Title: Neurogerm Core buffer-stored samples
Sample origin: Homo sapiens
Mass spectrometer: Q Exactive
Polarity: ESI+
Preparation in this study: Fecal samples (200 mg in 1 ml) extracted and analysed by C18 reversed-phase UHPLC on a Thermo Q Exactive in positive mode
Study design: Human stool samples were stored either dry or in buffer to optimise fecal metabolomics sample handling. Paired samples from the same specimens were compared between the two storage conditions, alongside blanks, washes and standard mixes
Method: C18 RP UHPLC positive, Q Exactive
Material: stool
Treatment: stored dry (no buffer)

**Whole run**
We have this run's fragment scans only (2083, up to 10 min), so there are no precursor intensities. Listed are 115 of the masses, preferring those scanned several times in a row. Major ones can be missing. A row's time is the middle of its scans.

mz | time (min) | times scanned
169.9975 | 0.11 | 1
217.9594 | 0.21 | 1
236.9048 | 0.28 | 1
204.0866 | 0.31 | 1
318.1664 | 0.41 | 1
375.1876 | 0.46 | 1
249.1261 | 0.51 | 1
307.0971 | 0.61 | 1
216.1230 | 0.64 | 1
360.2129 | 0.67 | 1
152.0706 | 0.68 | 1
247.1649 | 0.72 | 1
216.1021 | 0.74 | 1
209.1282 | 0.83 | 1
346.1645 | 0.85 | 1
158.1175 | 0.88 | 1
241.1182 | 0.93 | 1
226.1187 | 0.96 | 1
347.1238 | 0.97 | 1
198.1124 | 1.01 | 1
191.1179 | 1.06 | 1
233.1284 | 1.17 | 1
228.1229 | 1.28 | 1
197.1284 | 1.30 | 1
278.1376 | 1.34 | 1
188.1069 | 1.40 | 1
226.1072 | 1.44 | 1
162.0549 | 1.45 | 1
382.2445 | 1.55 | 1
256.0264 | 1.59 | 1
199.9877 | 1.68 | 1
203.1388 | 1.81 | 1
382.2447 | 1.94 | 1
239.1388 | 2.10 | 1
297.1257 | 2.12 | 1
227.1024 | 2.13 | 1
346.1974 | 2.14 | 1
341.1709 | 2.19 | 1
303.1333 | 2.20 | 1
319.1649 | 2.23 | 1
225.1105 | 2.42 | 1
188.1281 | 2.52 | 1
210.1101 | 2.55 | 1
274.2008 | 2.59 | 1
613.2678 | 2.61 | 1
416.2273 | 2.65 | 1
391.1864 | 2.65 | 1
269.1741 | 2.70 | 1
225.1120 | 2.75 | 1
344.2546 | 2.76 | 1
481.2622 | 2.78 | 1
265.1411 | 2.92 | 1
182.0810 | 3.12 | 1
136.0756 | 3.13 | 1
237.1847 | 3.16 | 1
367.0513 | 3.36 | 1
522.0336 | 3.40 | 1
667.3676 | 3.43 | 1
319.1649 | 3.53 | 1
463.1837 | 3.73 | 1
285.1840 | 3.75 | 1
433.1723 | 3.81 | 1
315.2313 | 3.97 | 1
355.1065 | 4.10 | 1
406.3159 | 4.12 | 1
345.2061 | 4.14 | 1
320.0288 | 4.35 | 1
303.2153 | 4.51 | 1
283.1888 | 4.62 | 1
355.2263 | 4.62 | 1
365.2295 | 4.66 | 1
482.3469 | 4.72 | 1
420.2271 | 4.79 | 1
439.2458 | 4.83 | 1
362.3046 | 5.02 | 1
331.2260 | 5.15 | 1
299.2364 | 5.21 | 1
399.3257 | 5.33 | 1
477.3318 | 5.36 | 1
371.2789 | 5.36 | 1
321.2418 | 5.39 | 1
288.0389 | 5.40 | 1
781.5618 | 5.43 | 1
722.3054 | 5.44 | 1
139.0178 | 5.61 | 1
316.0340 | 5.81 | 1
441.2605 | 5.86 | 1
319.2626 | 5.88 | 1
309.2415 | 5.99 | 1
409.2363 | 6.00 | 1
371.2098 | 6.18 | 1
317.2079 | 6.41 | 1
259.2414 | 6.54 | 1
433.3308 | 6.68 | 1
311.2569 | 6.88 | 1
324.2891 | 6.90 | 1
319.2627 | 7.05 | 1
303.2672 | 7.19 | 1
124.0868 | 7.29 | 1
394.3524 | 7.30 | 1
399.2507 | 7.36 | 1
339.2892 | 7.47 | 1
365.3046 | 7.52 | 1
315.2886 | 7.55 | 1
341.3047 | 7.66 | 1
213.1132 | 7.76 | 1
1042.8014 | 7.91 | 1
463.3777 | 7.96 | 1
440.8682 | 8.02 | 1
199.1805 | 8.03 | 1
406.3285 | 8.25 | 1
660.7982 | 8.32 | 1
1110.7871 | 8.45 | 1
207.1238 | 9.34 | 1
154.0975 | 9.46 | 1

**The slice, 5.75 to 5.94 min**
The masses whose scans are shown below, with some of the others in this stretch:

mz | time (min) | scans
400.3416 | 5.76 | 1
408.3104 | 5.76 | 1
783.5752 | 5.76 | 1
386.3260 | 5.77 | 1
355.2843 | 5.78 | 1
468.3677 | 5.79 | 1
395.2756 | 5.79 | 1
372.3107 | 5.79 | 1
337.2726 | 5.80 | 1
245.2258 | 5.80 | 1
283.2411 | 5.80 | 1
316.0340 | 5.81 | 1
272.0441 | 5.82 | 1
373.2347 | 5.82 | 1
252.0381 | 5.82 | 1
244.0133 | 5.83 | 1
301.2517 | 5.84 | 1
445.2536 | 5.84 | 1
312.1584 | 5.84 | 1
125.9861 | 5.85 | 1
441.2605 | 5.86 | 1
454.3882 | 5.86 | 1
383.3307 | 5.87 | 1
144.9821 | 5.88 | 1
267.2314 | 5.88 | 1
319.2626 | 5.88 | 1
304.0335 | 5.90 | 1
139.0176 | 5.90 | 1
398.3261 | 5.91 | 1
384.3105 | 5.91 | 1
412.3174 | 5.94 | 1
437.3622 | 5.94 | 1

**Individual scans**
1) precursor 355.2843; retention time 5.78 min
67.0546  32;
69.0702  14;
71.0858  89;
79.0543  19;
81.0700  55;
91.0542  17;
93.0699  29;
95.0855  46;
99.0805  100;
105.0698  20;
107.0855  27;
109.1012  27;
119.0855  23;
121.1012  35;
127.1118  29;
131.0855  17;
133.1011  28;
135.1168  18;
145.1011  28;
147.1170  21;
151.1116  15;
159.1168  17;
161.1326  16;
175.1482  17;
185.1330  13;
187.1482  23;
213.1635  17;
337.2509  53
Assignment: Tentatively the lipid MG 18:2 (C21H38O4, [M+H]+). Confidence 0.56.
Fragment ions:
187.1482: C14H19+
185.1330: C14H17+
175.1482: C13H19+
161.1326: C12H17+
159.1168: C12H15+
151.1116: C10H15O+
147.1170: C11H15+
145.1011: C11H13+
135.1168: C10H15+
133.1011: C10H13+
131.0855: C10H11+
127.1118: C8H15O+
121.1012: C9H13+
119.0855: C9H11+
109.1012: C8H13+
107.0855: C8H11+
105.0698: C8H9+
99.0805: C6H11O+
95.0855: C7H11+
93.0699: C7H9+
91.0542: C7H7+
81.0700: C6H9+
79.0543: C6H7+
71.0858: C5H11+
69.0702: C5H9+
67.0546: C5H7+

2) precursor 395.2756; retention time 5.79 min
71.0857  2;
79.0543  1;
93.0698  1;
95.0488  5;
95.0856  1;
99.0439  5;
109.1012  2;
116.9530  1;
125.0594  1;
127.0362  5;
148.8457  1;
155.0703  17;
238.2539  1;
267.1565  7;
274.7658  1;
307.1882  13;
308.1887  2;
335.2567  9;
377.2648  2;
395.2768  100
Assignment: Mass differences fit H2O to 377.2648. Low-mass fragments fit 155.0703 C8H11O3+, 109.1012 C8H13+, 99.0439 C5H7O2+, 95.0856 C7H11+, 93.0698 C7H9+, 79.0543 C6H7+, 71.0857 C5H11+.

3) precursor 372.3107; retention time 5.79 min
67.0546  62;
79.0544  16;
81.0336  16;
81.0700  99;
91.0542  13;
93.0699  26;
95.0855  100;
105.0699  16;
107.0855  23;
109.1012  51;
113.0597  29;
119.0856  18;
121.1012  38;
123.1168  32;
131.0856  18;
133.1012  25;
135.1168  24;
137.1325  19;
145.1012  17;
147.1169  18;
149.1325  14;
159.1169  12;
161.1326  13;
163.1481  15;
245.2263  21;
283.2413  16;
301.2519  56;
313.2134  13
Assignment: Appears at about the same time as scan 1, and the two masses fit one molecule, C21H38O4, as [M+H]+ there and [M+NH4]+ here. That would make the ion C21H42NO4+.
Fragment ions:
301.2519: C21H33O+
283.2413: C21H31+
245.2263: C18H29+
163.1481: C12H19+
161.1326: C12H17+
159.1169: C12H15+
149.1325: C11H17+
147.1169: C11H15+
145.1012: C11H13+
137.1325: C10H17+
135.1168: C10H15+
133.1012: C10H13+
131.0856: C10H11+
123.1168: C9H15+
121.1012: C9H13+
119.0856: C9H11+
113.0597: C6H9O2+
109.1012: C8H13+
107.0855: C8H11+
105.0699: C8H9+
95.0855: C7H11+
93.0699: C7H9+
91.0542: C7H7+
81.0700: C6H9+
81.0336: C5H5O+
79.0544: C6H7+
67.0546: C5H7+

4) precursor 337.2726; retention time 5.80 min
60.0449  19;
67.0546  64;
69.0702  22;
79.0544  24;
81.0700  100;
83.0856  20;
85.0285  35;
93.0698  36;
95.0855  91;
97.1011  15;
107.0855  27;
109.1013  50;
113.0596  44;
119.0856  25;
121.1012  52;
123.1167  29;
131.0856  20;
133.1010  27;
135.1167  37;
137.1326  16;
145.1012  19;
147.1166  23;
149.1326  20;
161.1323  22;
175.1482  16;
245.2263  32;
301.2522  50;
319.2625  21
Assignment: Composition C21H37O3+; not identified further. Confidence 1.00.
Fragment ions:
319.2625: C21H35O2+ (H2O lost)
301.2522: C21H33O+ (2 H2O lost)
245.2263: C18H29+ (C3H8O3 lost)
175.1482: C13H19+
161.1323: C12H17+
149.1326: C11H17+
147.1166: C11H15+
145.1012: C11H13+
137.1326: C10H17+
135.1167: C10H15+
133.1010: C10H13+
131.0856: C10H11+
123.1167: C9H15+
121.1012: C9H13+
119.0856: C9H11+
113.0596: C6H9O2+
109.1013: C8H13+
107.0855: C8H11+
97.1011: C7H13+
95.0855: C7H11+
93.0698: C7H9+
85.0285: C4H5O2+
83.0856: C6H11+
81.0700: C6H9+
79.0544: C6H7+
69.0702: C5H9+
67.0546: C5H7+

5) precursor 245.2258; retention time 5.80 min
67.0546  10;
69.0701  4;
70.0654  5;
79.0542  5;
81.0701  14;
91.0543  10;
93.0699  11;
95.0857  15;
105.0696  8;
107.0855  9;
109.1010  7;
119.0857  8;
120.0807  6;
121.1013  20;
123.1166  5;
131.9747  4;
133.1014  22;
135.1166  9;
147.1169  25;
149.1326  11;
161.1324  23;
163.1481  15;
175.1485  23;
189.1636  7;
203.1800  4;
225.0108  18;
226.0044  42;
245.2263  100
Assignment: Mass differences fit C3H6 to 203.1800, C4H8 to 189.1636. Low-mass fragments fit 163.1481 C12H19+, 161.1324 C12H17+, 149.1326 C11H17+, 147.1169 C11H15+, 135.1166 C10H15+, 133.1014 C10H13+, 123.1166 C9H15+, 121.1013 C9H13+, 119.0857 C9H11+, 109.1010 C8H13+, 107.0855 C8H11+, 105.0696 C8H9+, 95.0857 C7H11+, 93.0699 C7H9+, 91.0543 C7H7+, 81.0701 C6H9+, 79.0542 C6H7+, 69.0701 C5H9+, 67.0546 C5H7+. Commonly read as 91.0543 (benzyl or tropylium), though other structures fit.

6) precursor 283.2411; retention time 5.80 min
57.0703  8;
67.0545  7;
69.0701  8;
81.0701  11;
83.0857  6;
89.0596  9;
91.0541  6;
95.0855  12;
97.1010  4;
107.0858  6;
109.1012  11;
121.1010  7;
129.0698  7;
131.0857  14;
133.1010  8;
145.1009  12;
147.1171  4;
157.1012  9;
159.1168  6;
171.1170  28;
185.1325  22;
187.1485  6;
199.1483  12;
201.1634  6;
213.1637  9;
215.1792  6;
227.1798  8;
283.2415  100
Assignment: Composition C21H31+; not identified further. Confidence 0.99.
Fragment ions:
283.2415: C21H31+ precursor
227.1798: C17H23+ (C4H8 lost)
215.1792: C16H23+ (C5H8 lost)
213.1637: C16H21+ (C5H10 lost)
201.1634: C15H21+ (C6H10 lost)
199.1483: C15H19+ (C6H12 lost)
187.1485: C14H19+ (C7H12 lost)
185.1325: C14H17+ (C7H14 lost)
171.1170: C13H15+
159.1168: C12H15+
157.1012: C12H13+
147.1171: C11H15+
145.1009: C11H13+
133.1010: C10H13+
131.0857: C10H11+
129.0698: C10H9+
121.1010: C9H13+
109.1012: C8H13+
107.0858: C8H11+
97.1010: C7H13+
95.0855: C7H11+
91.0541: C7H7+
83.0857: C6H11+
81.0701: C6H9+
69.0701: C5H9+
67.0545: C5H7+
57.0703: C4H9+

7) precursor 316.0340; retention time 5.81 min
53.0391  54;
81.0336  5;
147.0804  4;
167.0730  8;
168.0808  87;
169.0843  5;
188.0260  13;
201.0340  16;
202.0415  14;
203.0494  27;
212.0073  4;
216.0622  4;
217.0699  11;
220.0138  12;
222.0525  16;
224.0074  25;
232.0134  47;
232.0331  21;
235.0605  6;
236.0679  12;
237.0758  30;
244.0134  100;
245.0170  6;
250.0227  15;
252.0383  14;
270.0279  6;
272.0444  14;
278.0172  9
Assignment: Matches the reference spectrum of Efavirenz. Formula C14H9ClF3NO2, ion [M+H]+, structure O=C1Nc2ccc(Cl)cc2C(C#CC2CC2)(C(F)(F)F)O1.
Fragment ions:
278.0172: C14H7ClF2NO+
272.0444: C13H10ClF3N+ (CO2 lost)
270.0279: C13H8ClF3N+ (CH2O2 lost)
252.0383: C13H9ClF2N+ (CHFO2 lost)
250.0227: C13H7ClF2N+ (CH3FO2 lost)
244.0134: C11H6ClF3N+ (C3H4O2 lost)
237.0758: C13H10F3N+•
236.0679: C13H9F3N+ (CHClO2 lost)
232.0134: C10H6ClF3N+ (C4H4O2 lost)
222.0525: C12H7F3N+ (C2H3ClO2 lost)
220.0138: C9H6ClF3N+ (C5H4O2 lost)
212.0073: C10H5ClF2N+
202.0415: C12H9ClN+
188.0260: C11H7ClN+
168.0808: C12H10N+
53.0391: C4H5+

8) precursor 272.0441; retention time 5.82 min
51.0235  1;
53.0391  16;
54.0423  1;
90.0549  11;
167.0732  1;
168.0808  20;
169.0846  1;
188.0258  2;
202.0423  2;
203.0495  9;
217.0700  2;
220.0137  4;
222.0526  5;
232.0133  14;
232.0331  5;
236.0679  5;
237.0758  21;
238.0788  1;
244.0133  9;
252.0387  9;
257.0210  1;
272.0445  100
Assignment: C13H10ClF3N+; most likely C13H9ClF3N as [M+H]+. No structure assigned. Confidence 0.89.
Fragment ions:
272.0445: C13H10ClF3N+ precursor
252.0387: C13H9ClF2N+ (HF lost)
244.0133: C11H6ClF3N+ (C2H4 lost)
237.0758: C13H10F3N+•
236.0679: C13H9F3N+ (HCl lost)
232.0133: C10H6ClF3N+ (C3H4 lost)
222.0526: C12H7F3N+ (CH3Cl lost)
220.0137: C9H6ClF3N+ (C4H4 lost)
203.0495: C12H10ClN+•
202.0423: C12H9ClN+ (CHF3 lost)
188.0258: C11H7ClN+ (C2H3F3 lost)
168.0808: C12H10N+
53.0391: C4H5+

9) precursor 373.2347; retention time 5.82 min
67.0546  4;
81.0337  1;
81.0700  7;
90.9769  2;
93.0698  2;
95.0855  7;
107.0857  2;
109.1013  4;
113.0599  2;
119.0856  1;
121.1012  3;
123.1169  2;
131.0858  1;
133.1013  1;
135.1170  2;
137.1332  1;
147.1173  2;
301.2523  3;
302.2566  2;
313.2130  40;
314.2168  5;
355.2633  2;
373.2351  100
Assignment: C21H34NaO4+; most likely C21H34O4 as [M+Na]+. No structure assigned. Confidence 0.97.
Fragment ions:
373.2351: C21H34NaO4+ precursor
313.2130: C19H30NaO2+ (C2H4O2 lost)
147.1173: C11H15+
135.1170: C10H15+
123.1169: C9H15+
121.1012: C9H13+
113.0599: C6H9O2+
109.1013: C8H13+
107.0857: C8H11+
95.0855: C7H11+
93.0698: C7H9+
81.0700: C6H9+
67.0546: C5H7+

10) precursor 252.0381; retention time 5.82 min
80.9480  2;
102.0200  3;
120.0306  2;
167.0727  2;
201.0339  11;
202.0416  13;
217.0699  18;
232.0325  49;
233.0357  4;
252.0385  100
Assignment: C13H9ClF2N+; most likely C13H8ClF2N as [M+H]+. No structure assigned. Confidence 0.94.
Fragment ions:
252.0385: C13H9ClF2N+ precursor
232.0325: C13H8ClFN+ (HF lost)
217.0699: C13H9F2N+•
202.0416: C12H9ClN+ (CF2 lost)
201.0339: C12H8ClN+•
Possible structures for C13H8ClF2N [M+H]+ (probability):
FC(F)n1c2ccccc2c2cc(Cl)ccc21 (in silico), p=16%
FC(F)n1c2ccccc2c2ccc(Cl)cc21 (in silico), p=3%
other, p=81%

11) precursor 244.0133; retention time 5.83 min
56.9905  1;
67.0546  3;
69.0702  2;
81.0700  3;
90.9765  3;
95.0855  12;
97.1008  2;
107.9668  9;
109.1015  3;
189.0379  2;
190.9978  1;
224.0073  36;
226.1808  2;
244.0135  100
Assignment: Mass differences fit HF to 224.0073. Low-mass fragments fit 67.0546 C5H7+.

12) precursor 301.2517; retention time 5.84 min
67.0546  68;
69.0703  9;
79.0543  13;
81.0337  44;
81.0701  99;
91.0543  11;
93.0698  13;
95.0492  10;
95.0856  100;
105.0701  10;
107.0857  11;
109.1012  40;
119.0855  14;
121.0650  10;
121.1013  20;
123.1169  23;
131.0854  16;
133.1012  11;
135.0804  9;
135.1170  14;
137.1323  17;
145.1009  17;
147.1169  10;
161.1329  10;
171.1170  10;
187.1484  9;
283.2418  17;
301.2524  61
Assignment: Composition C21H33O+; not identified further. Confidence 0.99.
Fragment ions:
301.2524: C21H33O+ precursor
283.2418: C21H31+ (H2O lost)
187.1484: C14H19+
171.1170: C13H15+
161.1329: C12H17+
147.1169: C11H15+
145.1009: C11H13+
137.1323: C10H17+
135.1170: C10H15+
135.0804: C9H11O+
133.1012: C10H13+
131.0854: C10H11+
123.1169: C9H15+
121.1013: C9H13+
121.0650: C8H9O+
119.0855: C9H11+
109.1012: C8H13+
107.0857: C8H11+
105.0701: C8H9+
95.0856: C7H11+
95.0492: C6H7O+
93.0698: C7H9+
91.0543: C7H7+
81.0701: C6H9+
81.0337: C5H5O+
79.0543: C6H7+
69.0703: C5H9+
67.0546: C5H7+

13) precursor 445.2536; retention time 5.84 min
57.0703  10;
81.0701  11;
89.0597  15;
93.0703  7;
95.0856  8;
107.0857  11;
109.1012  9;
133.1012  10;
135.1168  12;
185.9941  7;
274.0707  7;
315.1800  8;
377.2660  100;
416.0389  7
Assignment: Low-mass fragments fit 135.1168 C10H15+, 133.1012 C10H13+, 109.1012 C8H13+, 107.0857 C8H11+, 95.0856 C7H11+, 93.0703 C7H9+, 89.0597 C4H9O2+, 81.0701 C6H9+, 57.0703 C4H9+. Formula candidates: C21H37N2O8+, score 0.43.

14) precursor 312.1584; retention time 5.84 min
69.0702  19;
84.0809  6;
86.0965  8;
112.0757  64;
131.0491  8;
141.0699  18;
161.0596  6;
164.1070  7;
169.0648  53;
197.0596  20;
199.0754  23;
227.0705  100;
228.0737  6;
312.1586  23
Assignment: Likely Piperettine, O=C(C=CC=CC=Cc1ccc2c(c1)OCO2)N1CCCCC1 (C19H21NO3, [M+H]+). Confidence 0.72. Likely class: Benzodioxoles.
Fragment ions:
312.1586: C19H22NO3+ precursor
227.0705: C14H11O3+ (C5H11N lost)
199.0754: C13H11O2+
197.0596: C13H9O2+
169.0648: C12H9O+
164.1070: C10H14NO+
161.0596: C10H9O2+
141.0699: C11H9+
131.0491: C9H7O+
112.0757: C6H10NO+
86.0965: C5H12N+
84.0809: C5H10N+ tetrahydropyridinium (piperidine type)
69.0702: C5H9+
Possible structures for C19H21NO3 [M+H]+ (probability):
Piperettine, O=C(C=CC=CC=Cc1ccc2c(c1)OCO2)N1CCCCC1, p=72%
other, p=28%

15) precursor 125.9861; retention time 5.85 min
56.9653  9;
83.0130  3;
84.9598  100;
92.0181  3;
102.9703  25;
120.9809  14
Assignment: Reads as calcium adduct ion (CaC3H4NO2+). Confidence 0.65.

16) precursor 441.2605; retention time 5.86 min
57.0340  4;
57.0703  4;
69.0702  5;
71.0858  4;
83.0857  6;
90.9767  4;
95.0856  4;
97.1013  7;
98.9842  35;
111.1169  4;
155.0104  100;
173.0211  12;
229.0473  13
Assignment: Tentatively the lipid LPG O-14:1 (C20H41O8P, [M+H]+). Confidence 0.64.
Fragment ions:
229.0473: C6H14O7P+
173.0211: C3H10O6P+
155.0104: C3H8O5P+
111.1169: C8H15+
98.9842: H4O4P+
97.1013: C7H13+
83.0857: C6H11+
69.0702: C5H9+
57.0703: C4H9+
57.0340: C3H5O+

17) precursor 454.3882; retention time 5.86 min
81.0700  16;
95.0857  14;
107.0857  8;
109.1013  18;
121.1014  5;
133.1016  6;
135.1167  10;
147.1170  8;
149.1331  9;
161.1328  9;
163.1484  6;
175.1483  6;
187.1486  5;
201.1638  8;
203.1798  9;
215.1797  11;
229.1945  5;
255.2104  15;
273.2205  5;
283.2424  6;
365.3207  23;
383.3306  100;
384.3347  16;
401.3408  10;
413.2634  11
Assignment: C27H52NO4+; most likely C27H48O4 as [M+NH4]+. No structure assigned. Confidence 0.96.
Fragment ions:
401.3408: C27H45O2+ (2 H2O + NH3 lost)
383.3306: C27H43O+
365.3207: C27H41+
229.1945: C17H25+
215.1797: C16H23+
203.1798: C15H23+
201.1638: C15H21+
187.1486: C14H19+
175.1483: C13H19+
163.1484: C12H19+
161.1328: C12H17+
149.1331: C11H17+
147.1170: C11H15+
135.1167: C10H15+
133.1016: C10H13+
121.1014: C9H13+
109.1013: C8H13+
107.0857: C8H11+
95.0857: C7H11+
81.0700: C6H9+
Possible structures for C27H48O4 [M+NH4]+ (probability):
Cholestane-3,7,12,25-tetrol, CC(CCCC(C)(C)O)C1CCC2C3C(O)CC4CC(O)CCC4(C)C3CC(O)C12C, p=11%
5beta-cholestane-3alpha,7alpha,12alpha,26-tetrol, CC(CO)CCCC(C)C1CCC2C3C(O)CC4CC(O)CCC4(C)C3CC(O)C12C, p=8%
5beta-cholestane-3alpha,7alpha,12alpha,24-tetrol, CC(C)C(O)CCC(C)C1CCC2C3C(O)CC4CC(O)CCC4(C)C3CC(O)C12C, p=5%
5beta-Cholestane-3alpha,7alpha,12alpha,23-tetrol, CC(C)CC(O)CC(C)C1CCC2C3C(O)CC4CC(O)CCC4(C)C3CC(O)C12C, p=3%
other, p=73%

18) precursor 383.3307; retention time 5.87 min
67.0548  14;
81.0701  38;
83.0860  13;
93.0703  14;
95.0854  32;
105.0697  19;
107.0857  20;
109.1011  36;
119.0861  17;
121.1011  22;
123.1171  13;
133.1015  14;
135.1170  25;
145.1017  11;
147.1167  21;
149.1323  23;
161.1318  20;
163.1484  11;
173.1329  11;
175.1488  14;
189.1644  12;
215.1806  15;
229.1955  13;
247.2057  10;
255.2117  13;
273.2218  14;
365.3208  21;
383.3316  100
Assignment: Composition C27H43O+; not identified further. Confidence 1.00.
Fragment ions:
383.3316: C27H43O+ precursor
365.3208: C27H41+ (H2O lost)
273.2218: C19H29O+
255.2117: C19H27+
247.2057: C17H27O+
229.1955: C17H25+
189.1644: C14H21+
175.1488: C13H19+
173.1329: C13H17+
163.1484: C12H19+
161.1318: C12H17+
149.1323: C11H17+
147.1167: C11H15+
145.1017: C11H13+
135.1170: C10H15+
133.1015: C10H13+
123.1171: C9H15+
121.1011: C9H13+
119.0861: C9H11+
109.1011: C8H13+
107.0857: C8H11+
105.0697: C8H9+
95.0854: C7H11+
93.0703: C7H9+
83.0860: C6H11+
81.0701: C6H9+
67.0548: C5H7+

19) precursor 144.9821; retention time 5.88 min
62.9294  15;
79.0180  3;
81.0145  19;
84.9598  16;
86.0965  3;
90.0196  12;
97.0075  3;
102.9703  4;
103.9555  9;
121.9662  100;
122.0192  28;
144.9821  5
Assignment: Reads as inorganic or metal-containing ion. Confidence 0.80.

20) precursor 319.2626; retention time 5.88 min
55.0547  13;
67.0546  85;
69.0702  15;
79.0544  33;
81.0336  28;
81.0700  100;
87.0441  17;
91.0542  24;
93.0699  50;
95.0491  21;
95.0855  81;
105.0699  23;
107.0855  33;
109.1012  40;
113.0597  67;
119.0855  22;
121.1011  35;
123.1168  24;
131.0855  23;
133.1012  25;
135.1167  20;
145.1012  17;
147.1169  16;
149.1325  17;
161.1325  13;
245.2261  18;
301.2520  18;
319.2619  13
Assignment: Composition C21H35O2+; not identified further. Confidence 1.00.
Fragment ions:
319.2619: C21H35O2+ precursor
301.2520: C21H33O+ (H2O lost)
245.2261: C18H29+ (C3H6O2 lost)
161.1325: C12H17+
149.1325: C11H17+
147.1169: C11H15+
145.1012: C11H13+
135.1167: C10H15+
133.1012: C10H13+
131.0855: C10H11+
123.1168: C9H15+
121.1011: C9H13+
119.0855: C9H11+
113.0597: C6H9O2+
109.1012: C8H13+
107.0855: C8H11+
105.0699: C8H9+
95.0855: C7H11+
95.0491: C6H7O+
93.0699: C7H9+
91.0542: C7H7+
87.0441: C4H7O2+
81.0700: C6H9+
81.0336: C5H5O+
79.0544: C6H7+
69.0702: C5H9+
67.0546: C5H7+
55.0547: C4H7+

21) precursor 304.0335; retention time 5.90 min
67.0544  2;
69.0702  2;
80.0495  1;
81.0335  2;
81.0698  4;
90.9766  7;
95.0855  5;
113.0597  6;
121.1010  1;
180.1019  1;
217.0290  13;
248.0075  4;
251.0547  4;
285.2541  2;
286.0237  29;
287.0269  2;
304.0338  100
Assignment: Mass differences fit H2O to 286.0237. Low-mass fragments fit 113.0597 C6H9O2+, 95.0855 C7H11+, 81.0698 C6H9+, 81.0335 C5H5O+, 69.0702 C5H9+, 67.0544 C5H7+. Formula candidates: C13H12ClNNaO4+, score 0.16.

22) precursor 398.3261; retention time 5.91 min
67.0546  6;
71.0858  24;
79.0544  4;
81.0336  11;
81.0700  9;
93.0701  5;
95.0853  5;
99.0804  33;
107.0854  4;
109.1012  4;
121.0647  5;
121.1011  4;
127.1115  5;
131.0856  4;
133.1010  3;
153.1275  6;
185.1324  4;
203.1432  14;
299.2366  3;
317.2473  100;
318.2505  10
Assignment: C23H44NO4+; most likely C23H40O4 as [M+NH4]+. No structure assigned. Confidence 0.87.
Fragment ions:
317.2473: C21H33O2+
203.1432: C14H19O+
185.1324: C14H17+
153.1275: C10H17O+
127.1115: C8H15O+
121.0647: C8H9O+
109.1012: C8H13+
107.0854: C8H11+
99.0804: C6H11O+
95.0853: C7H11+
93.0701: C7H9+
81.0700: C6H9+
81.0336: C5H5O+
71.0858: C5H11+
67.0546: C5H7+

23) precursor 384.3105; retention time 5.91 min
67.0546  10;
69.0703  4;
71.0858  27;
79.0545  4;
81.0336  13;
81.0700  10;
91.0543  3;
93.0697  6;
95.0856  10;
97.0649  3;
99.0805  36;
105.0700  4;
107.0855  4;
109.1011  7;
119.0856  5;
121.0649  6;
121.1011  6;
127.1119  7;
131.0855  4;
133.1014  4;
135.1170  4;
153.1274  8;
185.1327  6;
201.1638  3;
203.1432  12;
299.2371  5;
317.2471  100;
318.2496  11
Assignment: Tentative composition C22H42NO4+. Confidence 0.86.
Fragment ions:
317.2471: C21H33O2+
299.2371: C21H31O+
203.1432: C14H19O+
185.1327: C14H17+
153.1274: C10H17O+
135.1170: C10H15+
131.0855: C10H11+
127.1119: C8H15O+
121.1011: C9H13+
121.0649: C8H9O+
119.0856: C9H11+
109.1011: C8H13+
107.0855: C8H11+
105.0700: C8H9+
99.0805: C6H11O+
95.0856: C7H11+
93.0697: C7H9+
81.0700: C6H9+
81.0336: C5H5O+
79.0545: C6H7+
71.0858: C5H11+
67.0546: C5H7+

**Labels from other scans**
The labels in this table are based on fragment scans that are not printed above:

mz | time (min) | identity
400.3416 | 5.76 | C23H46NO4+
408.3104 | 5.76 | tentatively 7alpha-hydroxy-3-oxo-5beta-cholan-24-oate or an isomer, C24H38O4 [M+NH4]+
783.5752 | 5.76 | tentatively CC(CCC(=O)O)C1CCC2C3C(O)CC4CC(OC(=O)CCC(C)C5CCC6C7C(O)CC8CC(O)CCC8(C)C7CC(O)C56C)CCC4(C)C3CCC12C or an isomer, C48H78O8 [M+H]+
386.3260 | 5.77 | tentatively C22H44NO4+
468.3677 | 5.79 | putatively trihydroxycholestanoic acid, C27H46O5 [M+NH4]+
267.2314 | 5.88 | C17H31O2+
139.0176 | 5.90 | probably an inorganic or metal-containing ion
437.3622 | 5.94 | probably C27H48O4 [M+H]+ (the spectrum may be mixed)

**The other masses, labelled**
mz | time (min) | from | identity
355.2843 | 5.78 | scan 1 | tentatively MG 18:2, C21H38O4 [M+H]+
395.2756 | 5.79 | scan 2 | no label
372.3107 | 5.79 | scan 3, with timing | probably [M+NH4]+ of the molecule that gives 355.2843 (tentatively MG 18:2)
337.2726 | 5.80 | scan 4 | C21H37O3+
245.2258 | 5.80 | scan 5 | no label
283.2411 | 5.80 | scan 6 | C21H31+
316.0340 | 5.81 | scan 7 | putatively Efavirenz, C14H9ClF3NO2 [M+H]+
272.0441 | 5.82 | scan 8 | probably C13H9ClF3N [M+H]+
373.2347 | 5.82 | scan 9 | probably C21H34O4 [M+Na]+
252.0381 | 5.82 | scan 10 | probably C13H8ClF2N [M+H]+
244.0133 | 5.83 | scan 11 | no label
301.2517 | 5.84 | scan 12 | C21H33O+
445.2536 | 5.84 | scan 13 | no label
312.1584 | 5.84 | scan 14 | likely Piperettine, C19H21NO3 [M+H]+
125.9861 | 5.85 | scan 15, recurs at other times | probably a calcium adduct ion (perhaps background, or a peak's tail)
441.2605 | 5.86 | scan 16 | tentatively LPG O-14:1, C20H41O8P [M+H]+
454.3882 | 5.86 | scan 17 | probably C27H48O4 [M+NH4]+
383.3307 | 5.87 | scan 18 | C27H43O+
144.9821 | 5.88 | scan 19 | probably an inorganic or metal-containing ion
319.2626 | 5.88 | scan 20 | C21H35O2+
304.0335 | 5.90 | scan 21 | no label
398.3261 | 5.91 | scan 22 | probably C23H40O4 [M+NH4]+
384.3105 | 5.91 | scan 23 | tentatively C22H42NO4+
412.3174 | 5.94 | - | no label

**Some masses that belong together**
- At 5.78 min, 2 masses probably come from one molecule, tentatively MG 18:2 (C21H38O4): 355.2843 [M+H]+ and 372.3107 [M+NH4]+.